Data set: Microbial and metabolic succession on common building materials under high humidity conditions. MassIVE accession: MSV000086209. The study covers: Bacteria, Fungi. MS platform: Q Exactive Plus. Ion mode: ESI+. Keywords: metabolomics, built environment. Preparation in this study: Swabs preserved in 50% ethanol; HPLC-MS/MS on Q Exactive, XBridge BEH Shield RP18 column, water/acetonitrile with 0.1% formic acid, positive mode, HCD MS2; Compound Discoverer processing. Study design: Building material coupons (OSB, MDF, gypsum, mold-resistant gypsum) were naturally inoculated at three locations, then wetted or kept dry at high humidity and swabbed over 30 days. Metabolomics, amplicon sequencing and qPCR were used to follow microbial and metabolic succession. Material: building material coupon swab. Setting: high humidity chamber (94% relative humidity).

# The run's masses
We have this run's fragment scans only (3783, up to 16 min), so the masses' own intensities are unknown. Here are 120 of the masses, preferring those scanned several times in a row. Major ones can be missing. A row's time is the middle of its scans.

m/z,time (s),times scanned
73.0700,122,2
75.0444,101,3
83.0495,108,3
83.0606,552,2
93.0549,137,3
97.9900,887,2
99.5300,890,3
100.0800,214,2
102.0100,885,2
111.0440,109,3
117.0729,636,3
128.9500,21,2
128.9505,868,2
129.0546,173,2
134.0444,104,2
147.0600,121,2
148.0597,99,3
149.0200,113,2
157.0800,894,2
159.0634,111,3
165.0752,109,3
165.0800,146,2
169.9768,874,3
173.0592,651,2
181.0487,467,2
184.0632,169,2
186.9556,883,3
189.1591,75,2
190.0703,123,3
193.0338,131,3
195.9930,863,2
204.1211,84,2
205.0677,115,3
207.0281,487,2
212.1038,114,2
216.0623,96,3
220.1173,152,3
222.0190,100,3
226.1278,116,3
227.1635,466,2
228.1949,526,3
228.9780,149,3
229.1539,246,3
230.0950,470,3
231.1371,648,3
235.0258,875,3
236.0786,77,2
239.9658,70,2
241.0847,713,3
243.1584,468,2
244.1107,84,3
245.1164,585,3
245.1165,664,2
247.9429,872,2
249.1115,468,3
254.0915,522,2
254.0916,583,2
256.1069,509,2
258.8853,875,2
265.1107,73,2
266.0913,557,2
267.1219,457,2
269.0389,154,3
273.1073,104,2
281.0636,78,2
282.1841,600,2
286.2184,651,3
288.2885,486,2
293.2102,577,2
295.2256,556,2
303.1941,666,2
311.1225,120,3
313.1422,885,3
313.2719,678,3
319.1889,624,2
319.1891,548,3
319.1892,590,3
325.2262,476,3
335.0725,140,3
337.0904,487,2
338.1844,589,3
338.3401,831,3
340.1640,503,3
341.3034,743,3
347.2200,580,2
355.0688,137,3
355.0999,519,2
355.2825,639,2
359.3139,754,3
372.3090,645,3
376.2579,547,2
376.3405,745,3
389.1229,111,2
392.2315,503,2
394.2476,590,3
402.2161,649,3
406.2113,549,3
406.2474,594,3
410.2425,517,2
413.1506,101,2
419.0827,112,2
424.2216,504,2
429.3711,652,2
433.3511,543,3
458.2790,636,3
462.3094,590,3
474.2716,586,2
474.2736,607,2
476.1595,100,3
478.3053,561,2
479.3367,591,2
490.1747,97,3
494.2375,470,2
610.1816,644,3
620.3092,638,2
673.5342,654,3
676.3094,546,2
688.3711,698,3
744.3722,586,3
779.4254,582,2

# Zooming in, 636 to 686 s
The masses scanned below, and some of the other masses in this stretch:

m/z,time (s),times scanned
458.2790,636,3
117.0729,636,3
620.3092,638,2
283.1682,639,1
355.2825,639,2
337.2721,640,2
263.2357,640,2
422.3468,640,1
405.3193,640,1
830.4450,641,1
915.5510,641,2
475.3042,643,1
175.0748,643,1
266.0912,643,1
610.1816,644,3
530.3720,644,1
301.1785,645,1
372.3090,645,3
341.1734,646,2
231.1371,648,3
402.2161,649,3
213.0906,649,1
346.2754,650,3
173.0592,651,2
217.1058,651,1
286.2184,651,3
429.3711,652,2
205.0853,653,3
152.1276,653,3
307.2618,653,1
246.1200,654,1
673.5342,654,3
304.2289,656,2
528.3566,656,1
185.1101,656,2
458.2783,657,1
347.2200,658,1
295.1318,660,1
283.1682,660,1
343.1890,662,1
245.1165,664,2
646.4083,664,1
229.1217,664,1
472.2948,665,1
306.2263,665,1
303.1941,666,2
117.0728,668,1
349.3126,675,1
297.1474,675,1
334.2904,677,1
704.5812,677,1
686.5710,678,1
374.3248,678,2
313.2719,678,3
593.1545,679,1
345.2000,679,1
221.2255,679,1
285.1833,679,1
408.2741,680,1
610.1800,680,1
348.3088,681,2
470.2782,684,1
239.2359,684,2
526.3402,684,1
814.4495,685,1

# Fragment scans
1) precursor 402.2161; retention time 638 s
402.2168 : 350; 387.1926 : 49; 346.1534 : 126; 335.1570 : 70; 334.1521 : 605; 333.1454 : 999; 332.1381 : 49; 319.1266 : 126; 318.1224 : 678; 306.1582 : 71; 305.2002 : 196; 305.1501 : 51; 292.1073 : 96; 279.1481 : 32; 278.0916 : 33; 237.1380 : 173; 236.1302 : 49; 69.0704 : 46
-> Ion C25H28N3O2+, likely [M+H]+ of C25H27N3O2; structure open. Confidence 0.95.

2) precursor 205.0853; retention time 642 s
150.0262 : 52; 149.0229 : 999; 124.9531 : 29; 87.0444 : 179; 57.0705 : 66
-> Neutral losses: C4H8 to 149.0229. [M+H-H2O]+ of C12H14O4; best candidate, uncertain: Monobutyl phthalate, CCCCOC(=O)c1ccccc1C(=O)O. Confidence 0.66.
Candidates for C12H14O4 [M+H-H2O]+, with the chance of each:
- Monobutyl phthalate, CCCCOC(=O)c1ccccc1C(=O)O (66%)
- other (34%)

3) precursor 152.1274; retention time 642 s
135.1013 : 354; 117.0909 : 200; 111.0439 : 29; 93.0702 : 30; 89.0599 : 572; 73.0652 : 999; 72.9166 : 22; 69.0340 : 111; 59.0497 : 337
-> Neutral losses: NH3 to 135.1013, H2O + NH3 to 117.0909. Fragments: 135.1013 C6H15O3+, 89.0599 C4H9O2+, 73.0652 C4H9O+. Likely 2-(2-Ethoxyethoxy)ethanol, CCOCCOCCO (C6H14O3, [M+NH4]+). Confidence 0.81.
Candidates for C6H14O3 [M+NH4]+, with the chance of each:
- 2-(2-Ethoxyethoxy)ethanol, CCOCCOCCO (81%)
- other (19%)

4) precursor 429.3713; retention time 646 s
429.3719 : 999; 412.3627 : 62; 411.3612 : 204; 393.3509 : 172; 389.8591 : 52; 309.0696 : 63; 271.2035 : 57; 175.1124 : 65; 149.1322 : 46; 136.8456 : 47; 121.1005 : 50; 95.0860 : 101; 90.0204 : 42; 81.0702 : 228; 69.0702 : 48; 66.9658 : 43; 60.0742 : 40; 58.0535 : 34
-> Ion formula C29H49O2+; adduct and structure open. Confidence 0.99.

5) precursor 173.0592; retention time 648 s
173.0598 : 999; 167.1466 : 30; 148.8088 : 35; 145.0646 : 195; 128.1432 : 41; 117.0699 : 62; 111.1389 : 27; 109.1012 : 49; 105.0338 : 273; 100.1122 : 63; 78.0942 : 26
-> Neutral losses: CO to 145.0646. Likely Menadione, CC1=CC(=O)c2ccccc2C1=O or a close isomer (C11H8O2, [M+H]+). Confidence 0.86.
Candidates for C11H8O2 [M+H]+, with the chance of each:
- Menadione, CC1=CC(=O)c2ccccc2C1=O (44%)
- other (56%)

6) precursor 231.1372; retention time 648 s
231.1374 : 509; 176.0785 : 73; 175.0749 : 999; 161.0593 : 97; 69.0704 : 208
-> Ion formula C15H19O2+; adduct and structure open. Confidence 1.00.

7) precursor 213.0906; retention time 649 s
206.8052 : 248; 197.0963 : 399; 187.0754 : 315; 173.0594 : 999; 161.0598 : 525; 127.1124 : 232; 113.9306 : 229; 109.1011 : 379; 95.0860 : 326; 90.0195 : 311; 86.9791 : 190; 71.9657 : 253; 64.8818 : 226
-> Tentative composition C14H13O2+.

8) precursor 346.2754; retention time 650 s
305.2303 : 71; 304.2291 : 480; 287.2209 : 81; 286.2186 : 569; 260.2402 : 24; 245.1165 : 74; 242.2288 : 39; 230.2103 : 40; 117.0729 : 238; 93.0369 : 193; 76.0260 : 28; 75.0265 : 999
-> Neutral losses: C3H6 to 304.2291. Candidate ion formulas, none certain: C19H40NO2S+ 0.10. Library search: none.

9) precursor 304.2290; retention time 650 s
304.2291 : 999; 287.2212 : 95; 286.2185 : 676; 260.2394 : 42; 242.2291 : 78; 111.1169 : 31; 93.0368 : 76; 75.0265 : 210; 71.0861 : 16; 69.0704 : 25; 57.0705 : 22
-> Neutral losses: H2O to 286.2185. Candidate ion formulas, none certain: C16H34NO2S+ 0.50. Top candidate: [M+H]+ of C16H33NO2S. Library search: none.

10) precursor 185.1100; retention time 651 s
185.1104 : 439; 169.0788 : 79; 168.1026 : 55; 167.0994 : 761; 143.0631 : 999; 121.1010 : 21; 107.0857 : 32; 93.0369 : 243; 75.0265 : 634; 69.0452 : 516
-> Neutral losses: H2O to 167.0994, C3H6 to 143.0631. Fragments with one fitting formula: 69.0452 C3H5N2+. No formula scored well. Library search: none.

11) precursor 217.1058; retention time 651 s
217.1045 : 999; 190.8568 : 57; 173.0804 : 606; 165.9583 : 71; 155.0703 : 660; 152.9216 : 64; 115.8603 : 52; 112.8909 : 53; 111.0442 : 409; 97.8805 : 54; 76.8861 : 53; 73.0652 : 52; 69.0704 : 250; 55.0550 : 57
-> Fragments with one fitting formula: 155.0703 C8H11O3+, 111.0442 C6H7O2+, 73.0652 C4H9O+, 69.0704 C5H9+, 55.0550 C4H7+. Candidate ion formulas, none certain: C10H17O5+ 0.72. Top candidate: [M+H]+ of C10H16O5. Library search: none.

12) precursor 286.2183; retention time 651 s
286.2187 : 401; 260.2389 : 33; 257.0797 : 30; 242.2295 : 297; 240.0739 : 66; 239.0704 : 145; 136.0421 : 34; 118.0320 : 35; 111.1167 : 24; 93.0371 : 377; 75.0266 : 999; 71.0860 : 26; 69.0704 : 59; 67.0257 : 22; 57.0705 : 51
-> Candidate ion formulas, none certain: C16H32NOS+ 0.73. Top candidate: [M+H]+ of C16H31NOS. Assuming C16H32NOS+: assigned product ions: 93.0371 C3H9OS+, 75.0266 C3H7S+. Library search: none.

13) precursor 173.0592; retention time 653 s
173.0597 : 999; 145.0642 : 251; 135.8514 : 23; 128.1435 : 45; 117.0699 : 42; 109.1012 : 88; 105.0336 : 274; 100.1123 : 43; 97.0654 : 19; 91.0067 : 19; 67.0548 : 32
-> Neutral losses: CO to 145.0642. Assigned product ions: 145.0642 C10H9O+, 105.0336 C7H5O+. Likely Menadione, CC1=CC(=O)c2ccccc2C1=O or a close isomer (C11H8O2, [M+H]+). Confidence 0.87.
Candidates for C11H8O2 [M+H]+, with the chance of each:
- Menadione, CC1=CC(=O)c2ccccc2C1=O (45%)
- other (55%)

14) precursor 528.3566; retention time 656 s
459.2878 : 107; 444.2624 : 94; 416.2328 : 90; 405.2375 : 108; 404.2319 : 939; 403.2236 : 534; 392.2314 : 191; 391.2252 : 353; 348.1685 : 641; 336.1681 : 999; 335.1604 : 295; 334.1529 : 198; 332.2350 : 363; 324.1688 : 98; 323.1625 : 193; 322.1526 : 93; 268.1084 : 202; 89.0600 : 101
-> Fragment formulas: 404.2319 C25H30N3O2+, 392.2314 C24H30N3O2+, 348.1685 C21H22N3O2+, 334.1529 C20H20N3O2+, 324.1688 C19H22N3O2+, 268.1084 C15H14N3O2+. Ion formula C34H46N3O2+; adduct and structure open. Confidence 0.99.

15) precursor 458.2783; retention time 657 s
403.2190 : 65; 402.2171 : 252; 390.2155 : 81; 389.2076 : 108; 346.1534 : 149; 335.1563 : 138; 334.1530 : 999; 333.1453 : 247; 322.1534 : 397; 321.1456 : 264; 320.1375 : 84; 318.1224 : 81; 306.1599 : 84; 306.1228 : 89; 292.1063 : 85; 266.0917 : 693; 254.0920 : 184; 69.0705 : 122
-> Assigned ions: 334.1530 C20H20N3O2+, 266.0917 C15H12N3O2+. Ion C29H36N3O2+, likely [M+H]+ of C29H35N3O2; structure open. Confidence 0.99. Likely class: Indoles and derivatives.
Candidates for C29H35N3O2 [M+H]+, with the chance of each:
- C=CC(C)(C)c1[nH]c2c(CC=C(C)C)cc(CC=C(C)C)cc2c1C=c1nc(O)c(=C)[nH]c1=O (9%)
- C=CC(C)(C)c1[nH]c2ccc(CC=C(C)C)c(CC=C(C)C)c2c1C=c1nc(O)c(=C)[nH]c1=O (3%)
- other (88%)

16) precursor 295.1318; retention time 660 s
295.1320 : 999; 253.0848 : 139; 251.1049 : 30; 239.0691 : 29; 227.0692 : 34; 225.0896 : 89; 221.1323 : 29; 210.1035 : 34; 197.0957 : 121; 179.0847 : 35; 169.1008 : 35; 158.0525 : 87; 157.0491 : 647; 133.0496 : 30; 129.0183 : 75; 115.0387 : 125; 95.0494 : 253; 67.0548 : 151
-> Neutral losses: C3H6 to 253.0848. Tentative composition C19H19O3+. Another ion of the same compound would help confirm this. Confidence 0.83.

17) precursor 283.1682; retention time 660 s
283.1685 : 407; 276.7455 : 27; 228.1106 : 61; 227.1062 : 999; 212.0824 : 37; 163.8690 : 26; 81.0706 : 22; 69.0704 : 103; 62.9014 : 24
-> Peaks explained: 227.1062 C15H15O2+, 69.0704 C5H9+. Ion formula C19H23O2+; adduct and structure open. Confidence 0.99.

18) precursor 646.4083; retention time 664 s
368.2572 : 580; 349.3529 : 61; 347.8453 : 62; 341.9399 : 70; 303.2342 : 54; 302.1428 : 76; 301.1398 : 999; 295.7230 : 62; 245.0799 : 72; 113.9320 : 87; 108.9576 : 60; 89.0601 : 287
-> Tentative composition C40H56NO6+. Another ion of the same compound would help confirm this. Some main peaks are unassigned, so the spectrum may be mixed.

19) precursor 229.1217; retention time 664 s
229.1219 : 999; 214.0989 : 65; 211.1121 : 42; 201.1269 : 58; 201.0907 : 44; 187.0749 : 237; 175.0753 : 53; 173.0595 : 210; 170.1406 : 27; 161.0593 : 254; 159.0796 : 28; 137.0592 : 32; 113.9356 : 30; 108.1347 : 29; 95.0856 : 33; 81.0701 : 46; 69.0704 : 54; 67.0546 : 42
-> Ion formula C15H17O2+; adduct and structure open. Confidence 1.00.

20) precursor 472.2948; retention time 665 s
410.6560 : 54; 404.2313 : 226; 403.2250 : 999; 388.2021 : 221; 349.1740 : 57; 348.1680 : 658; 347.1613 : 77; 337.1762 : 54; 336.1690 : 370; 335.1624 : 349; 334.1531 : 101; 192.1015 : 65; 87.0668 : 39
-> Ion C30H38N3O2+, likely [M+H]+ of C30H37N3O2; structure open. Confidence 0.91.

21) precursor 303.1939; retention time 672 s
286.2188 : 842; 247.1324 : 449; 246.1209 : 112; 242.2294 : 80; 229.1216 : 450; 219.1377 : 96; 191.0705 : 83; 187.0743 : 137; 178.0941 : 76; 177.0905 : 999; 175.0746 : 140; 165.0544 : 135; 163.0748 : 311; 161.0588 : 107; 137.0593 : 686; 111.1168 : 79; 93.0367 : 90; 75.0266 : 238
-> Neutral losses: C4H8 to 247.1324. Tentatively CCCC=CC=Cc1c(O)cc(CCC(C)C)c(O)c1C=O or a related isomer (C19H26O3, [M+H]+). Confidence 0.52.
Candidates for C19H26O3 [M+H]+, with the chance of each:
- CCCC=CC=Cc1c(O)cc(CCC(C)C)c(O)c1C=O (41%)
- other (59%)

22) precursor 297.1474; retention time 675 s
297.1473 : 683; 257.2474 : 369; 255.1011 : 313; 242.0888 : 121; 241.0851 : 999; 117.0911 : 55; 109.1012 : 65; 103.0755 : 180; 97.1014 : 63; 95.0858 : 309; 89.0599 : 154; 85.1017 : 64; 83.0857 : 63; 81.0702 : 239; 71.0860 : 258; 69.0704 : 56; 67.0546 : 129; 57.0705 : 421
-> Neutral losses: C3H6 to 255.1011, C4H8 to 241.0851. Ion C19H21O3+, likely [M+H]+ of C19H20O3; structure open. Confidence 0.74.

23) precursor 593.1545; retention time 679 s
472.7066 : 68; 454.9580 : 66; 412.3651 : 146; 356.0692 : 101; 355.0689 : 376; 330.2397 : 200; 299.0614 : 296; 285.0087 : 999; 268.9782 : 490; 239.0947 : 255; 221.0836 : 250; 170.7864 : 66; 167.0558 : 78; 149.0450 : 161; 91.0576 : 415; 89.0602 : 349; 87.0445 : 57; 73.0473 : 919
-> Reads as siloxane background ion. Confidence 0.95.

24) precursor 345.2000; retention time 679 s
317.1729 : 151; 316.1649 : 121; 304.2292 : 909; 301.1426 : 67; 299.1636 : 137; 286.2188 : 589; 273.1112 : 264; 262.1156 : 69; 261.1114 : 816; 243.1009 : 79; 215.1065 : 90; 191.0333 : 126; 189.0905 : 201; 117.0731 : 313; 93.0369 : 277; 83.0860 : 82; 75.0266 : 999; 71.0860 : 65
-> Fragments with one fitting formula: 83.0860 C6H11+, 71.0860 C5H11+. No formula scored well. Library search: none.

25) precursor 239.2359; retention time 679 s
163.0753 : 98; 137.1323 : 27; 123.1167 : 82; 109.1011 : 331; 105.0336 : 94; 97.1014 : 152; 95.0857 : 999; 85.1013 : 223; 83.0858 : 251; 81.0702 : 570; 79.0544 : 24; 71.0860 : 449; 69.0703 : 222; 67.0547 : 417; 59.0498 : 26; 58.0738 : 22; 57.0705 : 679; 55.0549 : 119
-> Ion formula C16H31O+; adduct and structure open. Confidence 1.00.

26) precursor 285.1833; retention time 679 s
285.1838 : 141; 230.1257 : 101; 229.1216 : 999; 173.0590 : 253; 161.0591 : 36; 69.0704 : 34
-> Neutral losses: C4H8 to 229.1216. Peaks explained: 229.1216 C15H17O2+, 173.0590 C11H9O2+. Ion C19H25O2+, likely [M+H]+ of C19H24O2; structure open. Confidence 0.87.
Candidates for C19H24O2 [M+H]+, with the chance of each:
- 3-[4-hydroxy-3,5-bis(3-methylbut-2-enyl)phenyl]prop-2-enal, CC(C)=CCc1cc(C=CC=O)cc(CC=C(C)C)c1O (13%)
- other (87%)

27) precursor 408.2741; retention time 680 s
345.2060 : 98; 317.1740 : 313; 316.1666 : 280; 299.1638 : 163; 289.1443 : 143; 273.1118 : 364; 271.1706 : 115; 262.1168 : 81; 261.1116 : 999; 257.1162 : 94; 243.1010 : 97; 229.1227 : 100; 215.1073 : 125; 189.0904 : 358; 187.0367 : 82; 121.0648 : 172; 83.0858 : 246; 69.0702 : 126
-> Fragments with one fitting formula: 121.0648 C8H9O+, 83.0858 C6H11+, 69.0702 C5H9+. No formula scored well. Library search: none.

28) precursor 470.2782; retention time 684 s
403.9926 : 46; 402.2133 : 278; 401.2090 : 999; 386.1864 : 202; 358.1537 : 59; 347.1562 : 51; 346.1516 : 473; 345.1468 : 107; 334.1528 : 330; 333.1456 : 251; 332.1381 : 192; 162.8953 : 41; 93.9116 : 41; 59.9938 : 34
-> Fragments: 386.1864 C24H24N3O2+, 358.1537 C22H20N3O2+, 332.1381 C20H18N3O2+. Tentative composition C30H36N3O2+. Confidence 0.51.

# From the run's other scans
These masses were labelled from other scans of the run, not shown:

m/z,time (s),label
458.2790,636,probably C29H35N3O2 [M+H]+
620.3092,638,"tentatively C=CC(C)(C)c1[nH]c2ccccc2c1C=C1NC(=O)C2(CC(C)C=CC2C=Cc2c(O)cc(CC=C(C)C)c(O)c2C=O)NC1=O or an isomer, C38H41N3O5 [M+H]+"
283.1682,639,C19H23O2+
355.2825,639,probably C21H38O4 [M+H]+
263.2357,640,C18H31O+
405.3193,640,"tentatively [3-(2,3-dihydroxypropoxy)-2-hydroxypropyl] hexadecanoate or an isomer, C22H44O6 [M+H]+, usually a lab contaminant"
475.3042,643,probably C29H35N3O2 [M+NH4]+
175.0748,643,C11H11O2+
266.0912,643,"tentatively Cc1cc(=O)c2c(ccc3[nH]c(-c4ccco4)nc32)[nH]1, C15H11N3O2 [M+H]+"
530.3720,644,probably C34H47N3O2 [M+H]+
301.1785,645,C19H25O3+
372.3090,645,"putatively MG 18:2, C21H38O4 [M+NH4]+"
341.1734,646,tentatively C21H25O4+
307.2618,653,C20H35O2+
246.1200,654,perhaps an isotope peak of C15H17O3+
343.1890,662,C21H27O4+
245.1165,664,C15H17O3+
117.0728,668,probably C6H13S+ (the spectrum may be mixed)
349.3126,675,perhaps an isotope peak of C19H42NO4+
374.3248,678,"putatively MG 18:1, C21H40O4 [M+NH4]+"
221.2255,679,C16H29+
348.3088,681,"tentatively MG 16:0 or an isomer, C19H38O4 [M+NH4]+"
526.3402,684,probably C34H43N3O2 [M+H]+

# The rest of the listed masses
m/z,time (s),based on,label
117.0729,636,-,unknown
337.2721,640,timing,probably [M+H-H2O]+ of the molecule that gives 355.2825 (C21H38O4)
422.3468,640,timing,"probably [M+NH4]+ of the molecule that gives 405.3193 (C22H44O6), usually a lab contaminant"
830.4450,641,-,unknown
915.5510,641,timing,probably [2M+H]+ of the molecule that gives 475.3042 (C29H35N3O2)
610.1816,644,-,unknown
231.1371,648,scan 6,C15H19O2+
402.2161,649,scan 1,probably C25H27N3O2 [M+H]+
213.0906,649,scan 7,tentatively C14H13O2+
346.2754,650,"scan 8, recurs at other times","unknown (perhaps background, or a peak's tail)"
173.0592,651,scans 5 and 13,"likely Menadione or an isomer, C11H8O2 [M+H]+"
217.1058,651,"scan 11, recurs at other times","unknown (perhaps background, or a peak's tail)"
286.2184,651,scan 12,unknown
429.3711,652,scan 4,C29H49O2+
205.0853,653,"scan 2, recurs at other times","tentatively Monobutyl phthalate, C12H14O4 [M+H-H2O]+, usually a lab contaminant (perhaps background, or a peak's tail)"
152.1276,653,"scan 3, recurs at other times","likely 2-(2-Ethoxyethoxy)ethanol, C6H14O3 [M+NH4]+, usually a lab contaminant (perhaps background, or a peak's tail)"
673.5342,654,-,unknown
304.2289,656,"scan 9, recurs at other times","unknown (perhaps background, or a peak's tail)"
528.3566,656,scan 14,C34H46N3O2+
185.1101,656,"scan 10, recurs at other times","unknown (perhaps background, or a peak's tail)"
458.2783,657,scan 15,probably C29H35N3O2 [M+H]+
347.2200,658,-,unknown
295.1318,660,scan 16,tentatively C19H19O3+
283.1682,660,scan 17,C19H23O2+
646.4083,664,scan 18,tentatively C40H56NO6+ (the spectrum may be mixed)
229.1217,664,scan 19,C15H17O2+
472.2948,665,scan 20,probably C30H37N3O2 [M+H]+
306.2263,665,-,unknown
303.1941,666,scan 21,"tentatively CCCC=CC=Cc1c(O)cc(CCC(C)C)c(O)c1C=O or an isomer, C19H26O3 [M+H]+"
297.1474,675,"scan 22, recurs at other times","probably C19H20O3 [M+H]+ (perhaps background, or a peak's tail)"
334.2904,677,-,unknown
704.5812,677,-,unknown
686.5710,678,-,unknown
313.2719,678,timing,probably [M+H-H2O]+ of the molecule that gives 348.3088 (tentatively MG 16:0 or an isomer)
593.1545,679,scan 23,probably a siloxane background ion
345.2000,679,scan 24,unknown
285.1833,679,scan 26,probably C19H24O2 [M+H]+
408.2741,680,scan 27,unknown
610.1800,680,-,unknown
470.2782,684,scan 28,tentatively C30H36N3O2+
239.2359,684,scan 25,C16H31O+
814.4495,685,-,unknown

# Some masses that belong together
- At 639 s, 2 masses probably come from one molecule, C21H38O4: 355.2825 [M+H]+ and 337.2721 [M+H-H2O]+.
- At 640 s, 2 masses probably come from one molecule, tentatively [3-(2,3-dihydroxypropoxy)-2-hydroxypropyl] hexadecanoate or an isomer (C22H44O6), usually a lab contaminant: 405.3193 [M+H]+ and 422.3468 [M+NH4]+.
- At 643 s, 2 masses probably come from one molecule, C29H35N3O2: 475.3042 [M+NH4]+ and 915.5510 [2M+H]+.
- At 681 s, 2 masses probably come from one molecule, tentatively MG 16:0 or an isomer (C19H38O4): 348.3088 [M+NH4]+ and 313.2719 [M+H-H2O]+.